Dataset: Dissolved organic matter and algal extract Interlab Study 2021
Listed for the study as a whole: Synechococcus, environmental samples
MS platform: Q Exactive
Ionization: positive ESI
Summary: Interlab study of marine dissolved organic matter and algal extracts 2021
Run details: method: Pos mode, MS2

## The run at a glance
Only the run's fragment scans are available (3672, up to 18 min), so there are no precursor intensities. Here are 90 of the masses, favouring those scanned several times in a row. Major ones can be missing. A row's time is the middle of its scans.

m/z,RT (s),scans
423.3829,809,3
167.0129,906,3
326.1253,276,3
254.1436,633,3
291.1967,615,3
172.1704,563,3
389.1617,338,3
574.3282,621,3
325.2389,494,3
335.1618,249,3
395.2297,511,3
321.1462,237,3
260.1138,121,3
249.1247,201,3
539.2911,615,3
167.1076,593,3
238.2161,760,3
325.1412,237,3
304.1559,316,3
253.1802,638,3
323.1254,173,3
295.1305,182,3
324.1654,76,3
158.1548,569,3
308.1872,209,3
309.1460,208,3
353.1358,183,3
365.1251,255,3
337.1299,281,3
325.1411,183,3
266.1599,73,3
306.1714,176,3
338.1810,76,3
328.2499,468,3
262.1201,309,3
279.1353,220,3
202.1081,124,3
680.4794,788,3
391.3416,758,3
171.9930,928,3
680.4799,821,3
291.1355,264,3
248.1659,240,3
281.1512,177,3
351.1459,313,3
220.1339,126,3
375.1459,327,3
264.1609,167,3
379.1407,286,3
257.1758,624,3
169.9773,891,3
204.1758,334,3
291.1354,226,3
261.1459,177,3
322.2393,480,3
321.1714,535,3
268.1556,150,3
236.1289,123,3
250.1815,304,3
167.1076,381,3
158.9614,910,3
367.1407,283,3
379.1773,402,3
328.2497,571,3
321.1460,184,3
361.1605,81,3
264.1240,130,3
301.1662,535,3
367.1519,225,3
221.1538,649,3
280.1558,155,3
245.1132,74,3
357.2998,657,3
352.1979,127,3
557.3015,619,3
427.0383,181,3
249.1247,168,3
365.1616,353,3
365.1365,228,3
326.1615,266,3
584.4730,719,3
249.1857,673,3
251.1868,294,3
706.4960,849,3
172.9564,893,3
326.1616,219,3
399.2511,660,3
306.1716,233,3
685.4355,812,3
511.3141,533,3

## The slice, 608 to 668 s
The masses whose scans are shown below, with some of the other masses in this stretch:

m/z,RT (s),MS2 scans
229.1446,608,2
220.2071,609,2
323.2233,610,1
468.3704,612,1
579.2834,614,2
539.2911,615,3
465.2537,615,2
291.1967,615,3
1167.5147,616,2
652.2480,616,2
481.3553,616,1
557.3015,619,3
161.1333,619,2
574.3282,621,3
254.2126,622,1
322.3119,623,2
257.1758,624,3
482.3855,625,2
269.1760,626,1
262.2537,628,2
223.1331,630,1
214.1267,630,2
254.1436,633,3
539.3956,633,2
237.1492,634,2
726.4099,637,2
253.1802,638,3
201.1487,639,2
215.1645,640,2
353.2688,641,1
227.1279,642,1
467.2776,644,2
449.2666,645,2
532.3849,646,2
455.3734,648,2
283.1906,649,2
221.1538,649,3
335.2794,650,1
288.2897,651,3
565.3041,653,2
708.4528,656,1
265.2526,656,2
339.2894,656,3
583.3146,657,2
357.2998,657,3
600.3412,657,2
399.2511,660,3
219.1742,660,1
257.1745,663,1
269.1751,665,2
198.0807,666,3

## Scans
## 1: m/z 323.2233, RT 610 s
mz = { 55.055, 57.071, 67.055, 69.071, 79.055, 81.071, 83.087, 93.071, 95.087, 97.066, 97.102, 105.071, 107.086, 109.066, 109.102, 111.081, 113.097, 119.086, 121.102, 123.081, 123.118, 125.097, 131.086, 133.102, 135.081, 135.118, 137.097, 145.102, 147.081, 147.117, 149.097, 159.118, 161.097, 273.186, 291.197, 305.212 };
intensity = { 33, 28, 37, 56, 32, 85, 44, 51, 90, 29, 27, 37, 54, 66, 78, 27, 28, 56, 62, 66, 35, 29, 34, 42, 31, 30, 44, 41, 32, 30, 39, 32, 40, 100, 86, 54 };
Precursor loses H2O to 305.212, CH4O to 291.197. Low-mass fragments fit 159.118 C12H15+, 147.117 C11H15+, 145.102 C11H13+, 135.118 C10H15+, 131.086 C10H11+, 123.118 C9H15+, 119.086 C9H11+, 111.081 C7H11O+, 109.102 C8H13+, 109.066 C7H9O+, 107.086 C8H11+, 105.071 C8H9+, 97.102 C7H13+, 97.066 C6H9O+, 95.087 C7H11+, 93.071 C7H9+, 83.087 C6H11+, 81.071 C6H9+, 79.055 C6H7+, 69.071 C5H9+, 67.055 C5H7+, 57.071 C4H9+, 55.055 C4H7+.

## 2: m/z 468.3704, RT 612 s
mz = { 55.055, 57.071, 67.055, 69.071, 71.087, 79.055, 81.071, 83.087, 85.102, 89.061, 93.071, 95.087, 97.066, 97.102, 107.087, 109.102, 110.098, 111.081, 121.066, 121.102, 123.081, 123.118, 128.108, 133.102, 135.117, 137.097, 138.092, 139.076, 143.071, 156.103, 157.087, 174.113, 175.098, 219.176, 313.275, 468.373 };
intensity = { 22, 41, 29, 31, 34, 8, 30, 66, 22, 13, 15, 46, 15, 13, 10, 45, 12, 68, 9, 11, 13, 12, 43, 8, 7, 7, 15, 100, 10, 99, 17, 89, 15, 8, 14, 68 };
Formula candidates: C27H50NO5+, score 0.86. Assuming C27H50NO5+: fragment formulas: 313.275 C19H37O3+, 219.176 C15H23O+, 175.098 C8H15O4+, 174.113 C8H16NO3+, 157.087 C8H13O3+, 156.103 C8H14NO2+, 143.071 C7H11O3+, 139.076 C8H11O2+, 137.097 C9H13O+, 135.117 C10H15+, 123.118 C9H15+, 121.066 C8H9O+, 111.081 C7H11O+, 109.102 C8H13+, 107.087 C8H11+, 97.102 C7H13+, 97.066 C6H9O+, 95.087 C7H11+, 93.071 C7H9+, 85.102 C6H13+, 83.087 C6H11+, 81.071 C6H9+, 79.055 C6H7+, 71.087 C5H11+, 69.071 C5H9+, 67.055 C5H7+, 57.071 C4H9+, 55.055 C4H7+.

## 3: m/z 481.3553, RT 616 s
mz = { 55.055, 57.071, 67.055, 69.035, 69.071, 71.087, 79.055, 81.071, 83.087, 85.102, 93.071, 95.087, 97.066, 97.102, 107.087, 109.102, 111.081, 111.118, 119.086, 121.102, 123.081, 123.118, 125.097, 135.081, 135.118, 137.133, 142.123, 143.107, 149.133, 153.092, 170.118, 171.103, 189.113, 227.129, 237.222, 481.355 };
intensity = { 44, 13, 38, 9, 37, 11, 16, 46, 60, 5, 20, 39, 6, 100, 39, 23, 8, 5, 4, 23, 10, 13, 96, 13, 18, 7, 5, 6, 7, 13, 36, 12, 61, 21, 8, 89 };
Best ion formula, uncertain: C28H49O6+. Estimated probability 0.81.
Fragment ions: m/z 481.355 C28H49O6+ (precursor); m/z 237.222 C16H29O+; m/z 227.129 C12H19O4+; m/z 189.113 C9H17O4+; m/z 171.103 C9H15O3+; m/z 153.092 C9H13O2+; m/z 149.133 C11H17+; m/z 143.107 C8H15O2+; m/z 137.133 C10H17+; m/z 135.118 C10H15+; m/z 125.097 C8H13O+; m/z 123.118 C9H15+; m/z 119.086 C9H11+; m/z 111.118 C8H15+; m/z 111.081 C7H11O+; m/z 109.102 C8H13+; m/z 107.087 C8H11+; m/z 97.102 C7H13+; m/z 97.066 C6H9O+; m/z 95.087 C7H11+; m/z 93.071 C7H9+; m/z 85.102 C6H13+; m/z 83.087 C6H11+; m/z 81.071 C6H9+; m/z 79.055 C6H7+; m/z 71.087 C5H11+; m/z 69.071 C5H9+; m/z 69.035 C4H5O+; m/z 67.055 C5H7+; m/z 57.071 C4H9+; m/z 55.055 C4H7+

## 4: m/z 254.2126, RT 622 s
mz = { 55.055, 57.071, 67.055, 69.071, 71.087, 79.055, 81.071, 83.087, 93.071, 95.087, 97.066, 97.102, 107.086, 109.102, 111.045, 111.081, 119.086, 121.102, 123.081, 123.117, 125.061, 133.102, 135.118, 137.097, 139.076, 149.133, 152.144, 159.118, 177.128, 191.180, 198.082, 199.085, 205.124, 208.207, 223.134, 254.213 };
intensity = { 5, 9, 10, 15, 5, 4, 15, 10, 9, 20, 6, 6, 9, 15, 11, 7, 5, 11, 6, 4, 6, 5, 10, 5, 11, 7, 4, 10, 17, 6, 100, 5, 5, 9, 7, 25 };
C15H28NO2+; most likely C15H24O2 as [M+NH4]+. No structure assigned. Estimated probability 0.78.
Fragment ions: m/z 254.213 C15H28NO2+ (precursor); m/z 208.207 C14H26N+ (CH2O2 lost); m/z 191.180 C14H23+ (CH5NO2 lost); m/z 177.128 C12H17O+; m/z 159.118 C12H15+; m/z 152.144 C10H18N+ (C5H10O2 lost); m/z 149.133 C11H17+ (C4H11NO2 lost); m/z 139.076 C8H11O2+ (C7H17N lost); m/z 137.097 C9H13O+ (C6H15NO lost); m/z 135.118 C10H15+ (C5H13NO2 lost); m/z 125.061 C7H9O2+ (C8H19N lost); m/z 123.117 C9H15+ (C6H13NO2 lost); m/z 119.086 C9H11+; m/z 111.081 C7H11O+ (C8H17NO lost); m/z 111.045 C6H7O2+ (C9H21N lost); m/z 109.102 C8H13+ (C7H15NO2 lost); m/z 107.086 C8H11+ (C7H17NO2 lost); m/z 97.102 C7H13+ (C8H15NO2 lost); m/z 97.066 C6H9O+ (C9H19NO lost); m/z 95.087 C7H11+ (C8H17NO2 lost); m/z 93.071 C7H9+ (C8H19NO2 lost); m/z 83.087 C6H11+ (C9H17NO2 lost); m/z 81.071 C6H9+ (C9H19NO2 lost); m/z 79.055 C6H7+ (C9H21NO2 lost); m/z 71.087 C5H11+ (C10H17NO2 lost); m/z 69.071 C5H9+ (C10H19NO2 lost); m/z 67.055 C5H7+ (C10H21NO2 lost); m/z 57.071 C4H9+ (C11H19NO2 lost); m/z 55.055 C4H7+ (C11H21NO2 lost)

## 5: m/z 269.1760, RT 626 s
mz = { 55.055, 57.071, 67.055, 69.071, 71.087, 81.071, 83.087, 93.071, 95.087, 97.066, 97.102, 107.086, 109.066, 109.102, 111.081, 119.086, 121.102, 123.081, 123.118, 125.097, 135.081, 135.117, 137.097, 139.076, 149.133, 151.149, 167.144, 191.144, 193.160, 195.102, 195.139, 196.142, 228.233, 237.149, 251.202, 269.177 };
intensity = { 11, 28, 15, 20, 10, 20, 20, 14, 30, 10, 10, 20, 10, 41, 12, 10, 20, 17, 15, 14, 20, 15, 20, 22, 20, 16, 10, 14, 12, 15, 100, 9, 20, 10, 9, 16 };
C15H25O4+; most likely C15H24O4 as [M+H]+. No structure assigned. Estimated probability 0.89.
Fragment ions: m/z 269.177 C15H25O4+ (precursor); m/z 237.149 C14H21O3+ (CH4O lost); m/z 195.139 C12H19O2+ (C3H6O2 lost); m/z 195.102 C11H15O3+ (C4H10O lost); m/z 193.160 C13H21O+ (C2H4O3 lost); m/z 191.144 C13H19O+ (C2H6O3 lost); m/z 167.144 C11H19O+ (C4H6O3 lost); m/z 151.149 C11H19+ (C4H6O4 lost); m/z 149.133 C11H17+ (C4H8O4 lost); m/z 139.076 C8H11O2+ (C7H14O2 lost); m/z 137.097 C9H13O+ (C6H12O3 lost); m/z 135.117 C10H15+ (C5H10O4 lost); m/z 125.097 C8H13O+ (C7H12O3 lost); m/z 123.118 C9H15+ (C6H10O4 lost); m/z 119.086 C9H11+ (C6H14O4 lost); m/z 111.081 C7H11O+ (C8H14O3 lost); m/z 109.102 C8H13+ (C7H12O4 lost); m/z 109.066 C7H9O+ (C8H16O3 lost); m/z 107.086 C8H11+ (C7H14O4 lost); m/z 97.102 C7H13+ (C8H12O4 lost); m/z 97.066 C6H9O+ (C9H16O3 lost); m/z 95.087 C7H11+ (C8H14O4 lost); m/z 93.071 C7H9+ (C8H16O4 lost); m/z 83.087 C6H11+ (C9H14O4 lost); m/z 81.071 C6H9+ (C9H16O4 lost); m/z 71.087 C5H11+ (C10H14O4 lost); m/z 69.071 C5H9+; m/z 67.055 C5H7+; m/z 57.071 C4H9+; m/z 55.055 C4H7+

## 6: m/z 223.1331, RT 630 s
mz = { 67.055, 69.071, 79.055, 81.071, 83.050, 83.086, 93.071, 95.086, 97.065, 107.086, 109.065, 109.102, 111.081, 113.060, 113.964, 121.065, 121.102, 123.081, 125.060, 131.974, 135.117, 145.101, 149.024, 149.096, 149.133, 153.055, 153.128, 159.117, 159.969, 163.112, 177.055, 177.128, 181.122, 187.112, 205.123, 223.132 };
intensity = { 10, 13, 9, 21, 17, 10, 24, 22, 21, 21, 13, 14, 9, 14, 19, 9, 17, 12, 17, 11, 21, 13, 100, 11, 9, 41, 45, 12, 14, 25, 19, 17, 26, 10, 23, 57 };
Precursor loses H2O to 205.123, C2H2O to 181.122, CH2O2 to 177.128, C2H4O2 to 163.112. Low-mass fragments fit 159.117 C12H15+, 149.133 C11H17+, 145.101 C11H13+, 135.117 C10H15+, 109.102 C8H13+, 107.086 C8H11+, 95.086 C7H11+, 93.071 C7H9+, 83.086 C6H11+, 83.050 C5H7O+, 81.071 C6H9+, 79.055 C6H7+, 69.071 C5H9+, 67.055 C5H7+.

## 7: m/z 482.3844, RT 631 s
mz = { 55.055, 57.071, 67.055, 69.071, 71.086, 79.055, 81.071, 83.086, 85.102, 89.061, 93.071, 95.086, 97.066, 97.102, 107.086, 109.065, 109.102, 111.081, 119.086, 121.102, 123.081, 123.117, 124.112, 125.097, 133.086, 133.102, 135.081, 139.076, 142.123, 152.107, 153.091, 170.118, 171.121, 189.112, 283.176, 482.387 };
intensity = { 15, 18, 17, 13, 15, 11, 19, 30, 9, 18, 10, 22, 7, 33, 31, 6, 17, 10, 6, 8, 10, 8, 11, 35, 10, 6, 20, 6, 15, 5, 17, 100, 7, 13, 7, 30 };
Best ion formula, uncertain: C28H52NO5+. Another ion of the same compound would help confirm this. Estimated probability 0.61.
Fragment ions: m/z 482.387 C28H52NO5+ (precursor); m/z 189.112 C9H17O4+; m/z 170.118 C9H16NO2+; m/z 153.091 C9H13O2+; m/z 152.107 C9H14NO+; m/z 142.123 C8H16NO+; m/z 139.076 C8H11O2+; m/z 125.097 C8H13O+; m/z 124.112 C8H14N+; m/z 123.117 C9H15+; m/z 119.086 C9H11+; m/z 111.081 C7H11O+; m/z 109.102 C8H13+; m/z 109.065 C7H9O+; m/z 107.086 C8H11+; m/z 97.102 C7H13+; m/z 97.066 C6H9O+; m/z 95.086 C7H11+; m/z 93.071 C7H9+; m/z 85.102 C6H13+; m/z 83.086 C6H11+; m/z 81.071 C6H9+; m/z 79.055 C6H7+; m/z 71.086 C5H11+; m/z 69.071 C5H9+; m/z 67.055 C5H7+; m/z 57.071 C4H9+; m/z 55.055 C4H7+

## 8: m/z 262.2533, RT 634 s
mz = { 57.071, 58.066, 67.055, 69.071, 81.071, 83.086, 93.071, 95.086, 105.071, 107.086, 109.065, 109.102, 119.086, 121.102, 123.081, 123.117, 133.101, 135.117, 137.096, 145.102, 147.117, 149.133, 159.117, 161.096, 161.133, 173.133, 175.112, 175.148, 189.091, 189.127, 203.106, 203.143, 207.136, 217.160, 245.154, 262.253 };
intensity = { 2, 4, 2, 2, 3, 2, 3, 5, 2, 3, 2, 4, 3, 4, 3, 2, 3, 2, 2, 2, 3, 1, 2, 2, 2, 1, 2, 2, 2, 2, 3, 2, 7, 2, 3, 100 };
Best ion formula, uncertain: C18H32N+. Estimated probability 0.72.
Fragment ions: m/z 262.253 C18H32N+ (precursor); m/z 175.148 C13H19+ (C5H13N lost); m/z 161.133 C12H17+ (C6H15N lost); m/z 149.133 C11H17+ (C7H15N lost); m/z 147.117 C11H15+ (C7H17N lost); m/z 135.117 C10H15+ (C8H17N lost); m/z 123.117 C9H15+ (C9H17N lost); m/z 119.086 C9H11+ (C9H21N lost); m/z 109.102 C8H13+ (C10H19N lost); m/z 107.086 C8H11+ (C10H21N lost); m/z 105.071 C8H9+ (C10H23N lost); m/z 95.086 C7H11+ (C11H21N lost); m/z 93.071 C7H9+ (C11H23N lost); m/z 83.086 C6H11+ (C12H21N lost); m/z 81.071 C6H9+ (C12H23N lost); m/z 69.071 C5H9+ (C13H23N lost); m/z 67.055 C5H7+ (C13H25N lost); m/z 58.066 C3H8N+; m/z 57.071 C4H9+

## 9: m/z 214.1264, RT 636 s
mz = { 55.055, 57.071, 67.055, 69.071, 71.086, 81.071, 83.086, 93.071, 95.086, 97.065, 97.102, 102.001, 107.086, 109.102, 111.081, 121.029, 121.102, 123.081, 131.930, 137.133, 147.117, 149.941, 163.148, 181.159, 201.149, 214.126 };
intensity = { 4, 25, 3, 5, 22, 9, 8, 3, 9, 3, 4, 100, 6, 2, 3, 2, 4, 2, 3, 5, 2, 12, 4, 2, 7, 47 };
Likely Octhilinone, CCCCCCCCn1sccc1=O (C11H19NOS, [M+H]+). Estimated probability 0.88.
Fragment ions: m/z 214.126 C11H20NOS+ (precursor); m/z 137.133 C10H17+ (CH3NOS lost); m/z 107.086 C8H11+ (C3H9NOS lost); m/z 102.001 C3H4NOS+ (C8H16 lost); m/z 97.102 C7H13+ (C4H7NOS lost); m/z 95.086 C7H11+ (C4H9NOS lost); m/z 83.086 C6H11+ (C5H9NOS lost); m/z 81.071 C6H9+ (C5H11NOS lost); m/z 71.086 C5H11+ from *CCCCC; m/z 69.071 C5H9+ (C6H11NOS lost); m/z 57.071 C4H9+ from *CCCC; m/z 55.055 C4H7+ (C7H13NOS lost)
Candidates for C11H19NOS [M+H]+, with the chance of each: 0.88 Octhilinone, CCCCCCCCn1sccc1=O; 0.12 other

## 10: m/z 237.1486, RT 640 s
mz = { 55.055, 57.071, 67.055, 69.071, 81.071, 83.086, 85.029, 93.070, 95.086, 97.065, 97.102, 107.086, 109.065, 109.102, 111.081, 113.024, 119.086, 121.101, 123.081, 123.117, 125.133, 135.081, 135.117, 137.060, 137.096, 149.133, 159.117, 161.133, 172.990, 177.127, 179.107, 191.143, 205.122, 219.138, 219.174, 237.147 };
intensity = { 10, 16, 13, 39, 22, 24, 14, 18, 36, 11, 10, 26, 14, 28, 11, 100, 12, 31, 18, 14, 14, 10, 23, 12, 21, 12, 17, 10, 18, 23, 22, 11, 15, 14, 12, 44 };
Composition C14H21O3+; not identified further. This scan alone may not settle the call. Estimated probability 0.93.
Fragment ions: m/z 219.138 C14H19O2+ (H2O lost); m/z 205.122 C13H17O2+ (CH4O lost); m/z 191.143 C13H19O+ (CH2O2 lost); m/z 179.107 C11H15O2+ (C3H6O lost); m/z 177.127 C12H17O+ (C2H4O2 lost); m/z 161.133 C12H17+ (C2H4O3 lost); m/z 159.117 C12H15+ (C2H6O3 lost); m/z 149.133 C11H17+ (C3H4O3 lost); m/z 137.096 C9H13O+ (C5H8O2 lost); m/z 137.060 C8H9O2+ (C6H12O lost); m/z 135.117 C10H15+ (C4H6O3 lost); m/z 125.133 C9H17+ (C5H4O3 lost); m/z 123.117 C9H15+ (C5H6O3 lost); m/z 119.086 C9H11+ (C5H10O3 lost); m/z 113.024 C5H5O3+ (C9H16 lost); m/z 111.081 C7H11O+ (C7H10O2 lost); m/z 109.102 C8H13+ (C6H8O3 lost); m/z 109.065 C7H9O+ (C7H12O2 lost); m/z 107.086 C8H11+ (C6H10O3 lost); m/z 97.102 C7H13+ (C7H8O3 lost); m/z 97.065 C6H9O+ (C8H12O2 lost); m/z 95.086 C7H11+ (C7H10O3 lost); m/z 93.070 C7H9+ (C7H12O3 lost); m/z 85.029 C4H5O2+ (C10H16O lost); m/z 83.086 C6H11+ (C8H10O3 lost); m/z 81.071 C6H9+ (C8H12O3 lost); m/z 69.071 C5H9+ (C9H12O3 lost); m/z 67.055 C5H7+ (C9H14O3 lost); m/z 57.071 C4H9+ (C10H12O3 lost); m/z 55.055 C4H7+ (C10H14O3 lost)

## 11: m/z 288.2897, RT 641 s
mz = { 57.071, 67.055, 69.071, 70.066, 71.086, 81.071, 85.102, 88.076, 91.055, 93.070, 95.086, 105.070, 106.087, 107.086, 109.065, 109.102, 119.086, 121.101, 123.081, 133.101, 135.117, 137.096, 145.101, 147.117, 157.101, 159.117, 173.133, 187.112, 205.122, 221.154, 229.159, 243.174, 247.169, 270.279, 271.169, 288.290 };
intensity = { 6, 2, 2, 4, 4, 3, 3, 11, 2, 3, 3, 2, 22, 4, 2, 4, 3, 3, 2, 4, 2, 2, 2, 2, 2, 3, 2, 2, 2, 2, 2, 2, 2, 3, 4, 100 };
Composition C17H38NO2+; not identified further. This scan alone may not settle the call. Estimated probability 0.92.
Fragment ions: m/z 288.290 C17H38NO2+ (precursor); m/z 135.117 C10H15+; m/z 109.102 C8H13+; m/z 107.086 C8H11+; m/z 95.086 C7H11+; m/z 93.070 C7H9+; m/z 85.102 C6H13+; m/z 81.071 C6H9+; m/z 71.086 C5H11+; m/z 69.071 C5H9+; m/z 67.055 C5H7+; m/z 57.071 C4H9+

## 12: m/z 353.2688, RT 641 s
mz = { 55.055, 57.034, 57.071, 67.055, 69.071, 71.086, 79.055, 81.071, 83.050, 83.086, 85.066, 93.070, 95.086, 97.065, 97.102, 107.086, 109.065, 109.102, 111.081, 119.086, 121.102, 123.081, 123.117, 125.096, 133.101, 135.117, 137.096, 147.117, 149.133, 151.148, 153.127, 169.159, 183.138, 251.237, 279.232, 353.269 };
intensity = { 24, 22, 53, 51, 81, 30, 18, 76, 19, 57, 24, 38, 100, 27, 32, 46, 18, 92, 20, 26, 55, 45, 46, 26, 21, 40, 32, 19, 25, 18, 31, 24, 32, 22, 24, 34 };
Best ion formula, uncertain: C21H37O4+. Estimated probability 0.66.
Fragment ions: m/z 353.269 C21H37O4+ (precursor); m/z 279.232 C18H31O2+ (C3H6O2 lost); m/z 183.138 C11H19O2+ (C10H18O2 lost); m/z 169.159 C11H21O+ (C10H16O3 lost); m/z 153.127 C10H17O+; m/z 151.148 C11H19+; m/z 149.133 C11H17+; m/z 147.117 C11H15+; m/z 137.096 C9H13O+; m/z 135.117 C10H15+; m/z 125.096 C8H13O+; m/z 123.117 C9H15+; m/z 119.086 C9H11+; m/z 111.081 C7H11O+; m/z 109.102 C8H13+; m/z 109.065 C7H9O+; m/z 107.086 C8H11+; m/z 97.102 C7H13+; m/z 97.065 C6H9O+; m/z 95.086 C7H11+; m/z 93.070 C7H9+; m/z 85.066 C5H9O+; m/z 83.086 C6H11+; m/z 83.050 C5H7O+; m/z 81.071 C6H9+; m/z 79.055 C6H7+; m/z 71.086 C5H11+; m/z 69.071 C5H9+; m/z 67.055 C5H7+; m/z 57.071 C4H9+; m/z 57.034 C3H5O+; m/z 55.055 C4H7+

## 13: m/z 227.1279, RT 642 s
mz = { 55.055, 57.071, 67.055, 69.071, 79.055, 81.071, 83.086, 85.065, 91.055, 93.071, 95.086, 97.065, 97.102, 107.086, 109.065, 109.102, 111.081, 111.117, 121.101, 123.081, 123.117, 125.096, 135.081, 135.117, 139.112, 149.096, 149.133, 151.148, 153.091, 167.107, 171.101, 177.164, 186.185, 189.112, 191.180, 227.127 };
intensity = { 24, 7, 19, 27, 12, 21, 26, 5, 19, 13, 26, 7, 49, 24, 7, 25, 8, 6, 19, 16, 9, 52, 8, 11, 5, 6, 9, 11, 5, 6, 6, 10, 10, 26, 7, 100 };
Precursor loses C2H4O2 to 167.107, C5H8O4 to 95.086. Low-mass fragments fit 151.148 C11H19+, 149.133 C11H17+, 135.117 C10H15+, 123.117 C9H15+, 111.117 C8H15+, 109.102 C8H13+, 107.086 C8H11+, 97.102 C7H13+, 95.086 C7H11+, 93.071 C7H9+, 91.055 C7H7+, 83.086 C6H11+, 81.071 C6H9+, 79.055 C6H7+, 69.071 C5H9+, 67.055 C5H7+, 57.071 C4H9+, 55.055 C4H7+. Formula candidates: C12H19O4+, score 0.45.

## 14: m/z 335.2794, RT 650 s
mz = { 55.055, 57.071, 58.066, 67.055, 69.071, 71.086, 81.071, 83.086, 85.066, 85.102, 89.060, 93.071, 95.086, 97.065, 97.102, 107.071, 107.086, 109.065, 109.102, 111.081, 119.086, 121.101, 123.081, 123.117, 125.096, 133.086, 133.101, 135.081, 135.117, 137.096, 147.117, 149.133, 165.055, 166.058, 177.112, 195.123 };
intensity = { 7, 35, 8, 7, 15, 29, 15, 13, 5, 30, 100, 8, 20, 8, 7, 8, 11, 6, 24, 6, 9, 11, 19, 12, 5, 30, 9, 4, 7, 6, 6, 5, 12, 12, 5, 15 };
Tentatively 2-[2-[2-(2-decoxyethoxy)ethoxy]ethoxy]ethanol, CCCCCCCCCCOCCOCCOCCOCCO or a related isomer (C18H38O5, [M+H]+). Estimated probability 0.53. Class: Organooxygen compounds. This scan alone may not settle the call.
Fragment ions: m/z 149.133 C11H17+; m/z 147.117 C11H15+; m/z 137.096 C9H13O+; m/z 135.117 C10H15+; m/z 125.096 C8H13O+; m/z 123.117 C9H15+; m/z 119.086 C9H11+; m/z 111.081 C7H11O+; m/z 109.102 C8H13+; m/z 109.065 C7H9O+; m/z 107.086 C8H11+; m/z 107.071 C4H11O3+; m/z 97.102 C7H13+; m/z 97.065 C6H9O+; m/z 95.086 C7H11+; m/z 93.071 C7H9+; m/z 85.102 C6H13+; m/z 85.066 C5H9O+; m/z 83.086 C6H11+; m/z 81.071 C6H9+; m/z 71.086 C5H11+; m/z 69.071 C5H9+; m/z 67.055 C5H7+; m/z 57.071 C4H9+; m/z 55.055 C4H7+

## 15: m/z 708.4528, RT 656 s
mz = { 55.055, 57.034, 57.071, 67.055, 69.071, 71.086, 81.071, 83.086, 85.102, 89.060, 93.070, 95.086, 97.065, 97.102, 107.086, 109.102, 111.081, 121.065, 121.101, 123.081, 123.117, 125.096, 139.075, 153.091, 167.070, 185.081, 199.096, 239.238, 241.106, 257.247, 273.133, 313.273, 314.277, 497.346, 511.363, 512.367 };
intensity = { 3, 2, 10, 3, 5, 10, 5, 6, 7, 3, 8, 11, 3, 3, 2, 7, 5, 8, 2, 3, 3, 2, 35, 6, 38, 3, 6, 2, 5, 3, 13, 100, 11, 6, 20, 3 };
C35H66NO13+; most likely C35H62O13 as [M+NH4]+. No structure assigned. Estimated probability 0.96.
Fragment ions: m/z 511.363 C29H51O7+ (C6H15NO6 lost); m/z 273.133 C13H21O6+; m/z 167.070 C9H11O3+; m/z 153.091 C9H13O2+; m/z 139.075 C8H11O2+; m/z 121.065 C8H9O+; m/z 111.081 C7H11O+; m/z 109.102 C8H13+; m/z 95.086 C7H11+; m/z 93.070 C7H9+; m/z 85.102 C6H13+; m/z 83.086 C6H11+; m/z 81.071 C6H9+; m/z 71.086 C5H11+; m/z 69.071 C5H9+; m/z 57.071 C4H9+

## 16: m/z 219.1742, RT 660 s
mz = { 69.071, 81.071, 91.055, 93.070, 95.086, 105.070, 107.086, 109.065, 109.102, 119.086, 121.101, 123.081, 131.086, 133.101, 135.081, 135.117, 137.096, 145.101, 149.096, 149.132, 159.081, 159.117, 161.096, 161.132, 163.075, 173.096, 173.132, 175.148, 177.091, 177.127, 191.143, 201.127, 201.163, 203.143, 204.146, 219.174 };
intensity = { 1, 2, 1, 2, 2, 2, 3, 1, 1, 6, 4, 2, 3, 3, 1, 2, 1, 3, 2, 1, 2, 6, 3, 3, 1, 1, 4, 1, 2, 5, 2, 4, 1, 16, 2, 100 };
Best ion formula, uncertain: C15H23O+. Estimated probability 0.83.
Fragment ions: m/z 219.174 C15H23O+ (precursor); m/z 173.132 C13H17+ (C2H6O lost); m/z 161.096 C11H13O+ (C4H10 lost); m/z 149.096 C10H13O+ (C5H10 lost); m/z 145.101 C11H13+ (C4H10O lost); m/z 137.096 C9H13O+ (C6H10 lost); m/z 135.117 C10H15+ (C5H8O lost); m/z 131.086 C10H11+ (C5H12O lost); m/z 119.086 C9H11+ (C6H12O lost); m/z 109.102 C8H13+ (C7H10O lost); m/z 109.065 C7H9O+ (C8H14 lost); m/z 107.086 C8H11+ (C7H12O lost); m/z 105.070 C8H9+ (C7H14O lost); m/z 95.086 C7H11+ (C8H12O lost); m/z 93.070 C7H9+ (C8H14O lost); m/z 91.055 C7H7+ (C8H16O lost); m/z 81.071 C6H9+ (C9H14O lost); m/z 69.071 C5H9+ (C10H14O lost)

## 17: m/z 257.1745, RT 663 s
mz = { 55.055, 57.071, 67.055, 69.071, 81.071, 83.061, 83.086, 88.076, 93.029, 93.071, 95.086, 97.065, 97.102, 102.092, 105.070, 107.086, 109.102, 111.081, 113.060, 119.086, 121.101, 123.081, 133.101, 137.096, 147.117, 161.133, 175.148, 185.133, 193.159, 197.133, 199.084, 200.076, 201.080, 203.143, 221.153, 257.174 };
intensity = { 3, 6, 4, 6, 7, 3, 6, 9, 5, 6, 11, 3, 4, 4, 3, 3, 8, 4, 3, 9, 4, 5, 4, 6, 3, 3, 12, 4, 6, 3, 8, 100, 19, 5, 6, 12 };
Composition C14H25O4+; not identified further.

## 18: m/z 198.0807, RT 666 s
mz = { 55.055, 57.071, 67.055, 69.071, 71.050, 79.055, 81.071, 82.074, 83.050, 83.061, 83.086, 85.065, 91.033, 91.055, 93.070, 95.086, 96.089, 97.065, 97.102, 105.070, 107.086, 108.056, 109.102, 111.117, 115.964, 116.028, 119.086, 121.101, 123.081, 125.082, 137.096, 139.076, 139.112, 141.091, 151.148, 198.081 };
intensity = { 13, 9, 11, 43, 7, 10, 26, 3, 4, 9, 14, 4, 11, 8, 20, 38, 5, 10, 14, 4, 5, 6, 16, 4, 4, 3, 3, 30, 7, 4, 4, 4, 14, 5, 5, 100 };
C7H12N5S+; most likely C7H11N5S as [M+H]+. No structure assigned. Estimated probability 0.79.
Fragment ions: m/z 198.081 C7H12N5S+ (precursor); m/z 125.082 C5H9N4+ (C2H3NS lost); m/z 116.028 C3H6N3S+ (C4H6N2 lost); m/z 108.056 C5H6N3+ (C2H6N2S lost); m/z 91.033 C2H7N2S+ (C5H5N3 lost); m/z 83.061 C4H7N2+ (C3H5N3S lost); m/z 57.071 C4H9+ (C3H3N5S lost); m/z 55.055 C4H7+ (C3H5N5S lost)
Candidates for C7H11N5S [M+H]+, with the chance of each: 0.46 2-N-cyclopropyl-6-methylsulfanyl-1,3,5-triazine-2,4-diamine, CSc1nc(N)nc(NC2CC2)n1; 0.07 6-methylsulfanyl-2-N-prop-2-enyl-1,3,5-triazine-2,4-diamine, C=CCNc1nc(N)nc(SC)n1; 0.47 other

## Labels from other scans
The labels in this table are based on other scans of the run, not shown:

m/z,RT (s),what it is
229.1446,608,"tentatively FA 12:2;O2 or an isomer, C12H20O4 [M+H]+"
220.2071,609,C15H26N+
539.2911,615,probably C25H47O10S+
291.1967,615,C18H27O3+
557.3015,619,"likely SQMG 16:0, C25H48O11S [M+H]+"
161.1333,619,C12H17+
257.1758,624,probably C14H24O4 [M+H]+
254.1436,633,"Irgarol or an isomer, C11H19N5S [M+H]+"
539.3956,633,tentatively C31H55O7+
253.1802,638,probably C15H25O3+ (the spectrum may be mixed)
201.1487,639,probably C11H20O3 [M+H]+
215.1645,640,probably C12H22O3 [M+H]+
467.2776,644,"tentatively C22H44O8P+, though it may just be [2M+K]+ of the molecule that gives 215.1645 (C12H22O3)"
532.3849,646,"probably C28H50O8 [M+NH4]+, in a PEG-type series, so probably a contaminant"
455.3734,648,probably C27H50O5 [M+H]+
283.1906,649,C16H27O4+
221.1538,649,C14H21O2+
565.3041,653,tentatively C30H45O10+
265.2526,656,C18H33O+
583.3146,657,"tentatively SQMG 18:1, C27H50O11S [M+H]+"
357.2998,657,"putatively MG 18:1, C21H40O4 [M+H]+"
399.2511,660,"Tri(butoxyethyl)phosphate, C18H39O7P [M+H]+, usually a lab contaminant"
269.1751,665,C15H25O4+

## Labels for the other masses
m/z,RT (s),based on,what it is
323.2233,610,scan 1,unassigned
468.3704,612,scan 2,unassigned
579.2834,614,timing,probably [M+Na]+ of the molecule that gives 557.3015 (likely SQMG 16:0)
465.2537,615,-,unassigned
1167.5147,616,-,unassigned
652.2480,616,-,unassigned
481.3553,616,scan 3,tentatively C28H49O6+
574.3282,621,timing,probably [M+NH4]+ of the molecule that gives 557.3015 (likely SQMG 16:0)
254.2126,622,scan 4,probably C15H24O2 [M+NH4]+
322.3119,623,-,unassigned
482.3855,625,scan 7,tentatively C28H52NO5+
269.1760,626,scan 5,probably C15H24O4 [M+H]+
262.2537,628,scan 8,tentatively C18H32N+
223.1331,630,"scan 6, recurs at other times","unassigned (perhaps background, or a peak's tail)"
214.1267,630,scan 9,"likely Octhilinone, C11H19NOS [M+H]+, usually a lab contaminant"
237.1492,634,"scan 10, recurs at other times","probably C14H21O3+ (perhaps background, or a peak's tail)"
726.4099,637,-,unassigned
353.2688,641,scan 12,tentatively C21H37O4+
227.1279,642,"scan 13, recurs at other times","unassigned (perhaps background, or a peak's tail)"
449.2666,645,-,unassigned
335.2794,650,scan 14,"tentatively 2-[2-[2-(2-decoxyethoxy)ethoxy]ethoxy]ethanol or an isomer, C18H38O5 [M+H]+, usually a lab contaminant"
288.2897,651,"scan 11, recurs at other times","probably C17H38NO2+ (perhaps background, or a peak's tail)"
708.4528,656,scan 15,probably C35H62O13 [M+NH4]+
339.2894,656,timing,probably [M+H-H2O]+ of the molecule that gives 357.2998 (putatively MG 18:1)
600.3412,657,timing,probably [M+NH4]+ of the molecule that gives 583.3146 (tentatively SQMG 18:1)
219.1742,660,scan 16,tentatively C15H23O+
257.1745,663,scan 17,probably C14H25O4+
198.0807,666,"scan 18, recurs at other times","probably C7H11N5S [M+H]+ (perhaps background, or a peak's tail)"

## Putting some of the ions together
- At 619 s, 3 masses probably come from one molecule, likely SQMG 16:0 (C25H48O11S): 557.3015 [M+H]+, 579.2834 [M+Na]+ and 574.3282 [M+NH4]+.
- At 657 s, 2 masses probably come from one molecule, tentatively SQMG 18:1 (C27H50O11S): 583.3146 [M+H]+ and 600.3412 [M+NH4]+.
- At 657 s, 2 masses probably come from one molecule, putatively MG 18:1 (C21H40O4): 357.2998 [M+H]+ and 339.2894 [M+H-H2O]+.